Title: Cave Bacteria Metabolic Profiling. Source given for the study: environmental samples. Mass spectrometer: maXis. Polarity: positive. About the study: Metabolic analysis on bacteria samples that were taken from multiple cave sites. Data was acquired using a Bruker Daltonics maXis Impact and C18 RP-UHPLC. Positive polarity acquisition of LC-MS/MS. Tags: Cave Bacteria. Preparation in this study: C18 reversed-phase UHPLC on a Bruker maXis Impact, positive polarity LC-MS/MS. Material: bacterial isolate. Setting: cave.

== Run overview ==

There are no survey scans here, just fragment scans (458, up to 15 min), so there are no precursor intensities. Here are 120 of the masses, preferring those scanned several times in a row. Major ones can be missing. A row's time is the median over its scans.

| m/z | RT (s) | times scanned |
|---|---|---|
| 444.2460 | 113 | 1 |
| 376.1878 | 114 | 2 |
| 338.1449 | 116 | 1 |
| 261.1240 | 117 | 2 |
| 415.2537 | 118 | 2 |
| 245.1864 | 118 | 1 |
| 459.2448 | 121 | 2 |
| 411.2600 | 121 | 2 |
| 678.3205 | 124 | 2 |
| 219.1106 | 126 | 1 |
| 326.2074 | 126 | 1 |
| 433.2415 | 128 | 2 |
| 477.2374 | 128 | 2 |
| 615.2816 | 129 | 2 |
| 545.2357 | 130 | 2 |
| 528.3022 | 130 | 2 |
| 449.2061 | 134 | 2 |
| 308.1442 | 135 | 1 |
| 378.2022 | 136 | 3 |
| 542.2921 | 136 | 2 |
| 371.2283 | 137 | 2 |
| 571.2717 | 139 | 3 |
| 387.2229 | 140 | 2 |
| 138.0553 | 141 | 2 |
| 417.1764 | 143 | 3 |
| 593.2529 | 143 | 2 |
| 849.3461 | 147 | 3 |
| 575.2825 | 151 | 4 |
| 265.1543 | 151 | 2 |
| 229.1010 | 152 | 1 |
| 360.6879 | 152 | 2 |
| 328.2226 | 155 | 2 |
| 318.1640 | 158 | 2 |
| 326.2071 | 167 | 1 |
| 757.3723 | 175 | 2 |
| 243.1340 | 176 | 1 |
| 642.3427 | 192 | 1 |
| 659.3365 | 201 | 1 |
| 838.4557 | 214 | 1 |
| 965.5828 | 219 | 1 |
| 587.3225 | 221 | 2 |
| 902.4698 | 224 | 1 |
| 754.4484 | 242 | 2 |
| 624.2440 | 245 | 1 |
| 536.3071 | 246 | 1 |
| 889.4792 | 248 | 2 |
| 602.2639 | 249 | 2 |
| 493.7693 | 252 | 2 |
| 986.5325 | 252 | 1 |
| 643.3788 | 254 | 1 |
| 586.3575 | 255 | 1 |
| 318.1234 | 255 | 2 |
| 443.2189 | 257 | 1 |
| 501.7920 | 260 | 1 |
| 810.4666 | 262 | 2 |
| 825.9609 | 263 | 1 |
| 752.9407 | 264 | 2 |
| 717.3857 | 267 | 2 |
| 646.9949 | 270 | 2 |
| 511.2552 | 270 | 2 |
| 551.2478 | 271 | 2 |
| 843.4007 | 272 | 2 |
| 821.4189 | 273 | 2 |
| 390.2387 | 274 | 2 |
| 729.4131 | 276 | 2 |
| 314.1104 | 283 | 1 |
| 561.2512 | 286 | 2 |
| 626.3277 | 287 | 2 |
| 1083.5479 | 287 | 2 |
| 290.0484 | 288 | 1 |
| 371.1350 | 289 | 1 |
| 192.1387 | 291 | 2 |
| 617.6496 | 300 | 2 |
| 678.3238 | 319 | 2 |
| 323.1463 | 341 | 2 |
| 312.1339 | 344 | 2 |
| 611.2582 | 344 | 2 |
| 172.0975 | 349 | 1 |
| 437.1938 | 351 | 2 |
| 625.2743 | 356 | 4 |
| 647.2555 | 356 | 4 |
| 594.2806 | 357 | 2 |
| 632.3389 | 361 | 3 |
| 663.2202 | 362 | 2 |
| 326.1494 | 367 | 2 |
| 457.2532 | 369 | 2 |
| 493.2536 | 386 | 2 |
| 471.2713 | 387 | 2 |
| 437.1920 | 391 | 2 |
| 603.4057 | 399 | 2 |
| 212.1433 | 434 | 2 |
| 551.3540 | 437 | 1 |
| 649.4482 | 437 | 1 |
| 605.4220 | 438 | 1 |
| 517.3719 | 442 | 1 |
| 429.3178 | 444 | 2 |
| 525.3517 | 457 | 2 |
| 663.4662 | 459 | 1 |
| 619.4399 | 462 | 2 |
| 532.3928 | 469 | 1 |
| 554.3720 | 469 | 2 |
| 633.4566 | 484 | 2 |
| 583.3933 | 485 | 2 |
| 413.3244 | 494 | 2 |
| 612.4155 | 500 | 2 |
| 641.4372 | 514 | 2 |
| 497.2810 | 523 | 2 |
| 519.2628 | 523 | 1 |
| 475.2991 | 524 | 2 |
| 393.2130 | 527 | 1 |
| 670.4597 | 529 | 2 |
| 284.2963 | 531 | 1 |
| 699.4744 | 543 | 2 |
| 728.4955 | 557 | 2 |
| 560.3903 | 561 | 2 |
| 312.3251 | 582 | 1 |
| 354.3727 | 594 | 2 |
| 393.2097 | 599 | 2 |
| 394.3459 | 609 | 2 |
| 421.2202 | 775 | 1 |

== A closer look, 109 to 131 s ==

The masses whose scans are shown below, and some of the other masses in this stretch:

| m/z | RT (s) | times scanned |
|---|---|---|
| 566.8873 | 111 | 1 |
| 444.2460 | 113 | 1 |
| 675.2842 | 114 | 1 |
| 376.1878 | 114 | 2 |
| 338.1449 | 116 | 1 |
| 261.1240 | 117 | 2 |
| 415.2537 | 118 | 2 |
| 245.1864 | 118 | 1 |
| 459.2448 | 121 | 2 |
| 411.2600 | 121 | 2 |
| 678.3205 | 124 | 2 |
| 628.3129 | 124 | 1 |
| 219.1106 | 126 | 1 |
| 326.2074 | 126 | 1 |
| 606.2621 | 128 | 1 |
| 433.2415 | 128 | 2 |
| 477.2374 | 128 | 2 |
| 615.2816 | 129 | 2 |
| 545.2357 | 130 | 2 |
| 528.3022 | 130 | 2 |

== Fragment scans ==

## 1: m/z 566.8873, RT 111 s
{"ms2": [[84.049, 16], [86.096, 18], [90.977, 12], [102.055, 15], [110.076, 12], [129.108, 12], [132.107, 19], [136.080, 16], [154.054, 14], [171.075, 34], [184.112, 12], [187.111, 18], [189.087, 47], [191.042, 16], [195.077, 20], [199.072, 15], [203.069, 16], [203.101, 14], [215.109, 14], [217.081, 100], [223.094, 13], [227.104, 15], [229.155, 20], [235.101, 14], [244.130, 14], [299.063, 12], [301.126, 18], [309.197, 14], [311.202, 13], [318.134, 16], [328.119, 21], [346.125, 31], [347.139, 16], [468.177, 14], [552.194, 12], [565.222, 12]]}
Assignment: Low-mass fragments fit 102.055 C4H8NO2+, 86.096 C5H12N+.

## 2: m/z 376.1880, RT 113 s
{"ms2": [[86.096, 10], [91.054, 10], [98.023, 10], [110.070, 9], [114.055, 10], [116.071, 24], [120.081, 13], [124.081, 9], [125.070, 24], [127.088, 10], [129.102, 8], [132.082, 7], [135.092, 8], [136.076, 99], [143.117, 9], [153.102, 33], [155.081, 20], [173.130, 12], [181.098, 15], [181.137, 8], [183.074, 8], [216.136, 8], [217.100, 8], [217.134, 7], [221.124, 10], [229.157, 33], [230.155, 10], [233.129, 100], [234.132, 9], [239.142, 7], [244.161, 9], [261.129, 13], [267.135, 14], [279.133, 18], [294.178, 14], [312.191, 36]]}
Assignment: [M+H]+ of C19H25N3O5; a weak lead is Pro-Tyr-Pro, O=C(NC(Cc1ccc(O)cc1)C(=O)N1CCCC1C(=O)O)C1CCCN1 or something close to it. A better scan would help confirm this. Confidence 0.54.
Peak assignments: 294.178: C15H24N3O3+ loss of C4H2O2 | 279.133: C14H19N2O4+ loss of C5H7NO | 233.129: C13H17N2O2+ | 230.155: C15H20NO+ | 217.134: C13H17N2O+ | 217.100: C17H13+ | 181.098: C9H13N2O2+ | 173.130: C8H17N2O2+ | 155.081: C7H11N2O2+ | 153.102: C8H13N2O+ | 143.117: C7H15N2O+ | 136.076: C8H10NO+ | 135.092: C8H11N2+ | 132.082: C9H10N+ | 129.102: C6H13N2O+ | 127.088: C6H11N2O+ | 125.070: C6H9N2O+ | 120.081: C8H10N+ | 116.071: C5H10NO2+ | 114.055: C5H8NO2+ | 110.070: C5H8N3+ | 98.023: C4H4NO2+ | 91.054: C7H7+ | 86.096: C5H12N+

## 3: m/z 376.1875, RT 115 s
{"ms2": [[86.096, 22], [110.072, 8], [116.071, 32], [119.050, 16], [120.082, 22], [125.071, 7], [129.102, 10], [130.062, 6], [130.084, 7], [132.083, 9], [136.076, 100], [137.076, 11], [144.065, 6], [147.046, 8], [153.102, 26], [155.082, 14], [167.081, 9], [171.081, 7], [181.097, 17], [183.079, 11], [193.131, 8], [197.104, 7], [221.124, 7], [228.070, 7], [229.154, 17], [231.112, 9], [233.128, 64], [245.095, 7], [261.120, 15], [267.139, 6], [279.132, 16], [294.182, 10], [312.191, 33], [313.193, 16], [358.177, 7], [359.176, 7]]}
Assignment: [M+H]+ of C19H25N3O5; a weak lead is Pro-Tyr-Pro, O=C(NC(Cc1ccc(O)cc1)C(=O)N1CCCC1C(=O)O)C1CCCN1 or something close to it. A better scan would help confirm this. Confidence 0.55.
Peak assignments: 358.177: C19H24N3O4+ loss of H2O | 294.182: C15H24N3O3+ loss of C4H2O2 | 279.132: C14H19N2O4+ loss of C5H7NO | 267.139: C18H19O2+ | 233.128: C13H17N2O2+ | 231.112: C13H15N2O2+ | 229.154: C11H21N2O3+ | 181.097: C9H13N2O2+ | 171.081: C12H11O+ | 167.081: C8H11N2O2+ | 155.082: C7H11N2O2+ | 153.102: C8H13N2O+ | 144.065: C6H10NO3+ | 136.076: C8H10NO+ | 132.083: C9H10N+ | 130.062: C4H8N3O2+ | 129.102: C6H13N2O+ | 125.071: C6H9N2O+ | 120.082: C8H10N+ | 119.050: C8H7O+ | 116.071: C5H10NO2+ | 110.072: C5H8N3+ | 86.096: C5H12N+

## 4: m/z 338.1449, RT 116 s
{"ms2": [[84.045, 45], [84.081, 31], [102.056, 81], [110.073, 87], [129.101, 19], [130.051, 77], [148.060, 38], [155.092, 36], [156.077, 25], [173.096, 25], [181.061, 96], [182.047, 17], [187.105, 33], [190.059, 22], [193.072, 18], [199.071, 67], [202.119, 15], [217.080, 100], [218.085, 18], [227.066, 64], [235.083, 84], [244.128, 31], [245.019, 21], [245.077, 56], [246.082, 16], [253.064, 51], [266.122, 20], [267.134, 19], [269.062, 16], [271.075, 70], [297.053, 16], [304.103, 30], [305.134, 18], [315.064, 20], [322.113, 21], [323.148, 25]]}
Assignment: Ion formula probably C14H20N5O5+. Confidence 0.51.
Peak assignments: 322.113: C13H16N5O5+ loss of CH4 | 304.103: C13H14N5O4+ | 267.134: C13H19N2O4+ loss of CHN3O | 266.122: C11H16N5O3+ loss of C3H4O2 | 244.128: C10H18N3O4+ loss of C4H2N2O | 235.083: C10H11N4O3+ | 227.066: C9H11N2O5+ | 202.119: C8H16N3O3+ | 199.071: C8H11N2O4+ | 193.072: C8H9N4O2+ | 181.061: C8H9N2O3+ | 156.077: C6H10N3O2+ | 155.092: C6H11N4O+ | 148.060: C5H10NO4+ | 130.051: C5H8NO3+ | 102.056: C4H8NO2+ | 84.081: C5H10N+ | 84.045: C4H6NO+

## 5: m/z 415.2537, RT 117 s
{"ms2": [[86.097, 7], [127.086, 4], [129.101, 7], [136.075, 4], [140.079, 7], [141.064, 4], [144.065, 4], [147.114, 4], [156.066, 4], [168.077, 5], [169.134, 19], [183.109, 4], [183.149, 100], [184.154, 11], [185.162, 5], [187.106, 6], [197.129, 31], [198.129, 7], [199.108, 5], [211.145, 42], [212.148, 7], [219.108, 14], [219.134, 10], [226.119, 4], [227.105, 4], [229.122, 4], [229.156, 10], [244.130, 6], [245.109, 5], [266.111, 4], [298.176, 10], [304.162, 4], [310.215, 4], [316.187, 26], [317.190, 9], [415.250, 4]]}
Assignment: Ion C19H35N4O6+, likely [M+H]+ of C19H34N4O6; structure open. Confidence 0.88. Likely class: Polypeptides.
Peak assignments: 316.187: C14H26N3O5+ loss of C5H9NO | 298.176: C14H24N3O4+ | 244.130: C10H18N3O4+ | 229.156: C11H21N2O3+ | 226.119: C10H16N3O3+ | 219.134: C9H19N2O4+ | 219.108: C7H15N4O4+ | 211.145: C11H19N2O2+ | 199.108: C9H15N2O3+ | 198.129: C14H16N+ | 197.129: C10H17N2O2+ | 183.149: C10H19N2O+ | 183.109: C4H15N4O4+ | 169.134: C9H17N2O+ | 168.077: C7H10N3O2+ | 136.075: C8H10NO+ | 129.101: C6H13N2O+ | 127.086: C6H11N2O+ | 86.097: C5H12N+

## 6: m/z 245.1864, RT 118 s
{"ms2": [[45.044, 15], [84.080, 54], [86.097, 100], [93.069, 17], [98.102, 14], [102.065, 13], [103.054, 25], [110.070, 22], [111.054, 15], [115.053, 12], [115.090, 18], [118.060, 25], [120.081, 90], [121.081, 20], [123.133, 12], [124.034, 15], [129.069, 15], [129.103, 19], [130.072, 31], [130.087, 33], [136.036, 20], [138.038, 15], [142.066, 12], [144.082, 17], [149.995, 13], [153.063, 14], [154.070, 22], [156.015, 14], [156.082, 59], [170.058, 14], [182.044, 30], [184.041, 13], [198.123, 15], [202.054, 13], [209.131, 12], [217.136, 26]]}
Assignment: Low-mass fragments fit 86.097 C5H12N+, 84.080 C5H10N+.

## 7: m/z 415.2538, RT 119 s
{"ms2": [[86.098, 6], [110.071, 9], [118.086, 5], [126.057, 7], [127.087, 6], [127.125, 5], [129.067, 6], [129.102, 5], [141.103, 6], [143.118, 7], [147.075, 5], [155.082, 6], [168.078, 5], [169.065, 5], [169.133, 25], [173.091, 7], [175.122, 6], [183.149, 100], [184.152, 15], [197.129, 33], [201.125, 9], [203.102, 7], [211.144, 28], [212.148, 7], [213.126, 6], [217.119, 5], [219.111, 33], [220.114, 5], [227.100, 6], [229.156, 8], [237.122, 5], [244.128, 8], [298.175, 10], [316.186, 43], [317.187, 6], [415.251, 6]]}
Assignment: Ion C19H35N4O6+, likely [M+H]+ of C19H34N4O6; structure open. Confidence 0.88. Likely class: Polypeptides.
Peak assignments: 415.251: precursor | 316.186: C14H26N3O5+ loss of C5H9NO | 298.175: C14H24N3O4+ | 244.128: C10H18N3O4+ | 217.119: C9H17N2O4+ | 211.144: C11H19N2O2+ | 203.102: C8H15N2O4+ | 201.125: C9H17N2O3+ | 197.129: C10H17N2O2+ | 183.149: C10H19N2O+ | 175.122: C11H15N2+ | 173.091: C7H13N2O3+ | 169.133: C9H17N2O+ | 169.065: C12H9O+ | 168.078: C7H10N3O2+ | 155.082: C7H11N2O2+ | 147.075: C5H11N2O3+ | 143.118: C7H15N2O+ | 141.103: C7H13N2O+ | 129.102: C6H13N2O+ | 129.067: C5H9N2O2+ | 127.125: C7H15N2+ | 127.087: C6H11N2O+ | 126.057: C6H8NO2+ | 118.086: C5H12NO2+ | 110.071: C5H8N3+ | 86.098: C5H12N+

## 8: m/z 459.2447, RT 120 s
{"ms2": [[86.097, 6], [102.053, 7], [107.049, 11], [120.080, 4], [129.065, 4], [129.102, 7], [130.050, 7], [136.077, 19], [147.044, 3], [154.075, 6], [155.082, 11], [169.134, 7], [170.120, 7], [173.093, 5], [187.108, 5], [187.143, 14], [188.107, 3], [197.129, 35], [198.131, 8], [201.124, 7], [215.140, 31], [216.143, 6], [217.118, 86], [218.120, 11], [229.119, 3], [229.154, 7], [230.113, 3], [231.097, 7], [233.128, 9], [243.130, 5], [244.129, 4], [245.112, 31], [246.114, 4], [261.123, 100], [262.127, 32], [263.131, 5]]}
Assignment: Ion C20H35N4O8+, likely [M+H]+ of C20H34N4O8; structure open. Confidence 0.90. Likely class: Polypeptides. A better scan would help confirm this.
Ranked candidates for C20H34N4O8 [M+H]+: CCC(C)C(NC(=O)C(N)CCC(=O)O)C(=O)N1CCCC1C(=O)NC(C(=O)O)C(C)O (in silico), p=0.08 | CC(C)CC(NC(=O)C(N)CCC(=O)O)C(=O)N1CCCC1C(=O)NC(C(=O)O)C(C)O (in silico), p=0.05 | none of these, p=0.87
Peak assignments: 243.130: C6H19N4O6+ | 233.128: C13H17N2O2+ | 231.097: C9H15N2O5+ | 229.154: C11H21N2O3+ | 217.118: C9H17N2O4+ | 215.140: C10H19N2O3+ | 201.124: C9H17N2O3+ | 197.129: C10H17N2O2+ | 187.143: C9H19N2O2+ | 187.108: C8H15N2O3+ | 173.093: C7H13N2O3+ | 170.120: C9H16NO2+ | 169.134: C9H17N2O+ | 155.082: C7H11N2O2+ | 136.077: C8H10NO+ | 130.050: C5H8NO3+ | 129.102: C6H13N2O+ | 120.080: C8H10N+ | 107.049: C7H7O+ | 86.097: C5H12N+

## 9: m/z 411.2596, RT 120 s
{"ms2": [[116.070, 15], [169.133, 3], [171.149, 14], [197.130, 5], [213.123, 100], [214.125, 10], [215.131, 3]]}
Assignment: [M+H]+ of C20H34N4O5; probably CC(C)C(N)C(=O)NC(C(=O)N1CCCC1C(=O)N1CCCC1C(=O)O)C(C)C or a near isomer. Confidence 0.75. Likely class: Polypeptides.
Peak assignments: 213.123: C10H17N2O3+ | 197.130: C10H17N2O2+ | 171.149: C9H19N2O+ | 116.070: C5H10NO2+

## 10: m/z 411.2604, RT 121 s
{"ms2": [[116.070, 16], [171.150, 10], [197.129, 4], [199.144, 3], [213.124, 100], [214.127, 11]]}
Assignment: [M+H]+ of C20H34N4O5; probably CC(C)C(N)C(=O)NC(C(=O)N1CCCC1C(=O)N1CCCC1C(=O)O)C(C)C or a near isomer. Confidence 0.77. Likely class: Polypeptides.
Peak assignments: 213.124: C10H17N2O3+ | 197.129: C10H17N2O2+ | 171.150: C9H19N2O+ | 116.070: C5H10NO2+

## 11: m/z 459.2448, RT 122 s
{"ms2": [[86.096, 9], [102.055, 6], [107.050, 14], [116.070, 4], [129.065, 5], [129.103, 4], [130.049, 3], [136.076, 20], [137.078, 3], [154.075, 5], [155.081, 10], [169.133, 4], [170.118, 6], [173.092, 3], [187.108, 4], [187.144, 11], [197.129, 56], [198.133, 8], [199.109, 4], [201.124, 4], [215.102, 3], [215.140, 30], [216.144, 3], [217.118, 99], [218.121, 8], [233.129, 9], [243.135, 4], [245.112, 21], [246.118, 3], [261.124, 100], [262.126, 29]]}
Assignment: Ion C20H35N4O8+, likely [M+H]+ of C20H34N4O8; structure open. Confidence 0.92. Likely class: Polypeptides. A better scan would help confirm this.
Ranked candidates for C20H34N4O8 [M+H]+: CCC(C)C(NC(=O)C(N)CCC(=O)O)C(=O)N1CCCC1C(=O)NC(C(=O)O)C(C)O (in silico), p=0.08 | CC(C)CC(NC(=O)C(N)CCC(=O)O)C(=O)N1CCCC1C(=O)NC(C(=O)O)C(C)O (in silico), p=0.05 | none of these, p=0.87
Peak assignments: 245.112: C10H17N2O5+ | 243.135: C11H19N2O4+ | 233.129: C13H17N2O2+ | 217.118: C9H17N2O4+ | 215.140: C10H19N2O3+ | 199.109: C9H15N2O3+ | 197.129: C10H17N2O2+ | 187.144: C9H19N2O2+ | 170.118: C9H16NO2+ | 169.133: C9H17N2O+ | 155.081: C7H11N2O2+ | 136.076: C8H10NO+ | 129.103: C6H13N2O+ | 129.065: C5H9N2O2+ | 107.050: C7H7O+ | 102.055: C4H8NO2+ | 86.096: C5H12N+

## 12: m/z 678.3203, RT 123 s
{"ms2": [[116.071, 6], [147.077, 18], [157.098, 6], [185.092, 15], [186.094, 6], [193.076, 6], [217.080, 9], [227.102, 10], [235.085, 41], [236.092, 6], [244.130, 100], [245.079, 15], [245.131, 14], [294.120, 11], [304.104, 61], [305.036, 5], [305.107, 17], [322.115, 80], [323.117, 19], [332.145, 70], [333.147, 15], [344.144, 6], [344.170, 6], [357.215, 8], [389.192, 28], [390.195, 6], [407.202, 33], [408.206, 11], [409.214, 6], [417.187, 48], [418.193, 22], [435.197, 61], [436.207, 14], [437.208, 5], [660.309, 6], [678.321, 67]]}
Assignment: Ion formula probably C29H44N9O10+. Confidence 0.51.
Peak assignments: 678.321: precursor | 660.309: C29H42N9O9+ loss of H2O | 193.076: C13H9N2+ | 185.092: C8H13N2O3+ | 157.098: C7H13N2O2+ | 147.077: C5H11N2O3+ | 116.071: C5H10NO2+

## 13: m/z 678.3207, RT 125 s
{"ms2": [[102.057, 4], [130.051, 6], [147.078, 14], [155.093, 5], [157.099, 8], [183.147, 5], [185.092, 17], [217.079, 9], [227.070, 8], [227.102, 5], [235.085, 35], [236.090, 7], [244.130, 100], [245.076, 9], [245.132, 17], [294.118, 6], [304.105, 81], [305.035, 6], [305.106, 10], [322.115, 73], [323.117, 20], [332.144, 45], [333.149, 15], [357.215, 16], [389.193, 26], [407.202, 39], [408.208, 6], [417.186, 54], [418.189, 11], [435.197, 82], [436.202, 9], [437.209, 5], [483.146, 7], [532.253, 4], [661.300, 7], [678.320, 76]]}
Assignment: Ion formula probably C29H44N9O10+. Confidence 0.61.
Peak assignments: 678.320: precursor | 661.300: C29H41N8O10+ loss of NH3 | 483.146: C18H23N6O10+ | 185.092: C8H13N2O3+ | 157.099: C7H13N2O2+ | 155.093: C6H11N4O+ | 147.078: C5H11N2O3+ | 130.051: C5H8NO3+ | 102.057: C4H8NO2+

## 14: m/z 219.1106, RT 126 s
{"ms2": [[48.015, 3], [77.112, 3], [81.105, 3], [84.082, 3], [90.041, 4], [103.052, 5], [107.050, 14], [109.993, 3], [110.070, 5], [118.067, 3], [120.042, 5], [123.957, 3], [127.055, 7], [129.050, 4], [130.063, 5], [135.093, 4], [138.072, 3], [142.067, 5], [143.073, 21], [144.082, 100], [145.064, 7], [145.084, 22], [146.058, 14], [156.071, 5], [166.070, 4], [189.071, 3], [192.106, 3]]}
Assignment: Ion C12H15N2O2+, likely [M+H]+ of C12H14N2O2; structure open. A better scan would help confirm this. Confidence 0.76.
Peak assignments: 146.058: C9H8NO+ loss of C3H7NO | 145.064: C10H9O+ loss of C2H6N2O | 144.082: C10H10N+ loss of C2H5NO2 | 127.055: C10H7+ loss of C2H8N2O2 | 107.050: C7H7O+

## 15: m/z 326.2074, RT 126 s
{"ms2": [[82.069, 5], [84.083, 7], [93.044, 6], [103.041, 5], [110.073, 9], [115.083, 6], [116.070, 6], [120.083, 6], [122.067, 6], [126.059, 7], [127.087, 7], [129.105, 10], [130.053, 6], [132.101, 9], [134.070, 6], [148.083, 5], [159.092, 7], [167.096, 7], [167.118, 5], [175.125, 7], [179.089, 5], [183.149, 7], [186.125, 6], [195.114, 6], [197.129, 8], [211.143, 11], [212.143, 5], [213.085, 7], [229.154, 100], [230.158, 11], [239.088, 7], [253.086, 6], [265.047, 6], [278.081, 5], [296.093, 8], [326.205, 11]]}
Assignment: Ion C16H28N3O4+, likely [M+H]+ of C16H27N3O4; structure open. Confidence 0.75.
Ranked candidates for C16H27N3O4 [M+H]+: Pro-Pro-Ile, CCC(C)C(NC(=O)C1CCCN1C(=O)C1CCCN1)C(=O)O, p=0.14 | CC(C)C(NC(=O)C1CCN(C(=O)C2CCCN2)CC1)C(=O)O, p=0.06 | Pro-Pro-Leu, CC(C)CC(NC(=O)C1CCCN1C(=O)C1CCCN1)C(=O)O, p=0.04 | none of these, p=0.76
Peak assignments: 326.205: precursor | 229.154: C11H21N2O3+ loss of C5H7NO | 212.143: C15H18N+ | 211.143: C11H19N2O2+ | 197.129: C10H17N2O2+ | 195.114: C10H15N2O2+ | 186.125: C8H16N3O2+ | 183.149: C10H19N2O+ | 167.118: C9H15N2O+ | 159.092: C10H11N2+ | 134.070: C7H8N3+ | 132.101: C6H14NO2+ | 127.087: C6H11N2O+ | 116.070: C5H10NO2+ | 93.044: C5H5N2+

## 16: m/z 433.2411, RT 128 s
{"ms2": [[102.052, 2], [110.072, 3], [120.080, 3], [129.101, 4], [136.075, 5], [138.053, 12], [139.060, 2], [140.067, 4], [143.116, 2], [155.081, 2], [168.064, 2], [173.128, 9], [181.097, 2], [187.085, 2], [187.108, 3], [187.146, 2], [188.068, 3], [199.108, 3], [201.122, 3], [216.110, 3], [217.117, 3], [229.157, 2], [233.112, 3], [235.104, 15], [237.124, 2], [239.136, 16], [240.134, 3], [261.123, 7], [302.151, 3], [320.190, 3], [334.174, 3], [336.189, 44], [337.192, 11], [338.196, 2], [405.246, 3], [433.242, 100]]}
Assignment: [M+Na]+ of C20H34N4O5; a weak lead is CC(C)C(N)C(=O)NC(C(=O)N1CCCC1C(=O)N1CCCC1C(=O)O)C(C)C or something close to it. Confidence 0.51. Likely class: Polypeptides.
Ranked candidates for C20H34N4O5 [M+Na]+: CC(C)C(N)C(=O)NC(C(=O)N1CCCC1C(=O)N1CCCC1C(=O)O)C(C)C, p=0.42 | none of these, p=0.58
Peak assignments: 433.242: precursor | 405.246: C19H34N4NaO4+ loss of CO | 216.110: C10H15N3NaO+ | 173.128: C8H17N2O2+ | 138.053: C5H9NNaO2+ | 129.101: C6H13N2O+ | 110.072: C5H8N3+

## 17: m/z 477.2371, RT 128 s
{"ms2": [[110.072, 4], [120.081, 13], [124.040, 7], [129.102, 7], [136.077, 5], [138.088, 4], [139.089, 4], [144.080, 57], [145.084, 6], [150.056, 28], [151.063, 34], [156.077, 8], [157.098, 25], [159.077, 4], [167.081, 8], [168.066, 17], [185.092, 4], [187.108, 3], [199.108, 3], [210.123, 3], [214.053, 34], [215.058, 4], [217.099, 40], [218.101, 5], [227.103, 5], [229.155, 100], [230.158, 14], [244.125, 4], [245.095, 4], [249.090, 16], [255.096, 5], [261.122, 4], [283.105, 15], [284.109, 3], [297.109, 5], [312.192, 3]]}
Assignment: Ion C20H37N4O7S+, likely [M+H]+ of C20H36N4O7S; structure open. Confidence 0.85. Likely class: Polypeptides. A better scan would help confirm this.
Ranked candidates for C20H36N4O7S [M+H]+: CCC(C)C(NC(=O)C1CCCN1C(=O)C(CCS(C)=O)NC(=O)C(N)C(C)O)C(=O)O (in silico), p=0.07 | CC(C)CC(NC(=O)C1CCCN1C(=O)C(CCS(C)=O)NC(=O)C(N)C(C)O)C(=O)O (in silico), p=0.03 | none of these, p=0.90
Peak assignments: 229.155: C11H21N2O3+ | 227.103: C10H15N2O4+ | 214.053: C9H12NO3S+ | 185.092: C8H13N2O3+ | 168.066: C8H10NO3+ | 167.081: C8H11N2O2+ | 159.077: C6H11N2O3+ | 157.098: C7H13N2O2+ | 156.077: C6H10N3O2+ | 150.056: C8H8NO2+ | 144.080: C10H10N+ | 136.077: C8H10NO+ | 129.102: C6H13N2O+ | 124.040: C6H6NO2+ | 120.081: C8H10N+

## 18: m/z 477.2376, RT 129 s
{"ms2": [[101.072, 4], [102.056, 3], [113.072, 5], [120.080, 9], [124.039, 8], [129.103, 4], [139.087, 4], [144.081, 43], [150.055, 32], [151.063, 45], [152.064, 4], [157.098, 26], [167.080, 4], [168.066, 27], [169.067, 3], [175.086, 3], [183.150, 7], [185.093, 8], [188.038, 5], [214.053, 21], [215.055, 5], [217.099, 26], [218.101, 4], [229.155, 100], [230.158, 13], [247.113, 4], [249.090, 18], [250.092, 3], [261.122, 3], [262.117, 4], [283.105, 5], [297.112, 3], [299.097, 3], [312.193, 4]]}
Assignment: Ion C20H37N4O7S+, likely [M+H]+ of C20H36N4O7S; structure open. Confidence 0.86. Likely class: Polypeptides. A better scan would help confirm this.
Ranked candidates for C20H36N4O7S [M+H]+: CCC(C)C(NC(=O)C1CCCN1C(=O)C(CCS(C)=O)NC(=O)C(N)C(C)O)C(=O)O (in silico), p=0.07 | CC(C)CC(NC(=O)C1CCCN1C(=O)C(CCS(C)=O)NC(=O)C(N)C(C)O)C(=O)O (in silico), p=0.03 | none of these, p=0.90
Peak assignments: 262.117: C13H16N3O3+ | 229.155: C11H21N2O3+ | 214.053: C9H12NO3S+ | 188.038: C7H10NO3S+ | 185.093: C8H13N2O3+ | 183.150: C10H19N2O+ | 168.066: C8H10NO3+ | 167.080: C8H11N2O2+ | 157.098: C7H13N2O2+ | 151.063: C6H7N4O+ | 150.055: C8H8NO2+ | 144.081: C10H10N+ | 124.039: C6H6NO2+ | 120.080: C8H10N+ | 113.072: C5H9N2O+ | 101.072: C4H9N2O+

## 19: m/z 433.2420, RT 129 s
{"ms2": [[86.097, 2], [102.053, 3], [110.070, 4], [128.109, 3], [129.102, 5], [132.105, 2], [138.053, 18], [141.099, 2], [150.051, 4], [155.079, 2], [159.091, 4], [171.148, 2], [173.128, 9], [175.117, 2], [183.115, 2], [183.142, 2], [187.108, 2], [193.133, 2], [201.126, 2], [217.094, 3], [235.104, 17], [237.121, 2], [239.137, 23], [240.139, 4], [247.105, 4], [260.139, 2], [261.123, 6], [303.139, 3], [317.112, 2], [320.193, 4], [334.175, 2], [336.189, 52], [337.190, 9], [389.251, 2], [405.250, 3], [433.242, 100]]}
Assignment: [M+Na]+ of C20H34N4O5; a weak lead is CC(C)C(N)C(=O)NC(C(=O)N1CCCC1C(=O)N1CCCC1C(=O)O)C(C)C or something close to it. Confidence 0.51. Likely class: Polypeptides.
Ranked candidates for C20H34N4O5 [M+Na]+: CC(C)C(N)C(=O)NC(C(=O)N1CCCC1C(=O)N1CCCC1C(=O)O)C(C)C, p=0.42 | none of these, p=0.58
Peak assignments: 433.242: precursor | 405.250: C19H34N4NaO4+ loss of CO | 389.251: C19H34N4NaO3+ loss of CO2 | 320.193: C15H27N3NaO3+ | 175.117: C6H15N4O2+ | 171.148: C9H19N2O+ | 129.102: C6H13N2O+ | 86.097: C5H12N+

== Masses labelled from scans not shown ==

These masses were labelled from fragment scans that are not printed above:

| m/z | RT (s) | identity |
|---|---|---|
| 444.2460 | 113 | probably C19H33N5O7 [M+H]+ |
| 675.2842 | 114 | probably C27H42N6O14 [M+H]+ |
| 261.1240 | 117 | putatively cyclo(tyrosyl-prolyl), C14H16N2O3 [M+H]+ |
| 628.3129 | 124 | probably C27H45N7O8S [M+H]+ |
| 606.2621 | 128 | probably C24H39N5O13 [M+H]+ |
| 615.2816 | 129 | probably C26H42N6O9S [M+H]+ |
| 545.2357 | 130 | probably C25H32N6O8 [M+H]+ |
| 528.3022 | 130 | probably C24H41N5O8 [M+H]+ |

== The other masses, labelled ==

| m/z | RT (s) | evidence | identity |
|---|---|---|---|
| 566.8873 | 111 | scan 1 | unknown |
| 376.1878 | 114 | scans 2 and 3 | tentatively Pro-Tyr-Pro or an isomer, C19H25N3O5 [M+H]+ |
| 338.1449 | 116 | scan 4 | tentatively C14H20N5O5+ |
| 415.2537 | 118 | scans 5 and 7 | probably C19H34N4O6 [M+H]+ |
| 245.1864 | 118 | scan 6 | unknown |
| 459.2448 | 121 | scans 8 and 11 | probably C20H34N4O8 [M+H]+ |
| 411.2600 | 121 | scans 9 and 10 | likely CC(C)C(N)C(=O)NC(C(=O)N1CCCC1C(=O)N1CCCC1C(=O)O)C(C)C or an isomer, C20H34N4O5 [M+H]+ |
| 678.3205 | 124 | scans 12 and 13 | tentatively C29H44N9O10+ |
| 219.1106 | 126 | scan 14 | probably C12H14N2O2 [M+H]+ |
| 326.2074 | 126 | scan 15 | probably C16H27N3O4 [M+H]+ |
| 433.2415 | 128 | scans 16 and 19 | tentatively CC(C)C(N)C(=O)NC(C(=O)N1CCCC1C(=O)N1CCCC1C(=O)O)C(C)C or an isomer, C20H34N4O5 [M+Na]+ |
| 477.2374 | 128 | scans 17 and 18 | probably C20H36N4O7S [M+H]+ |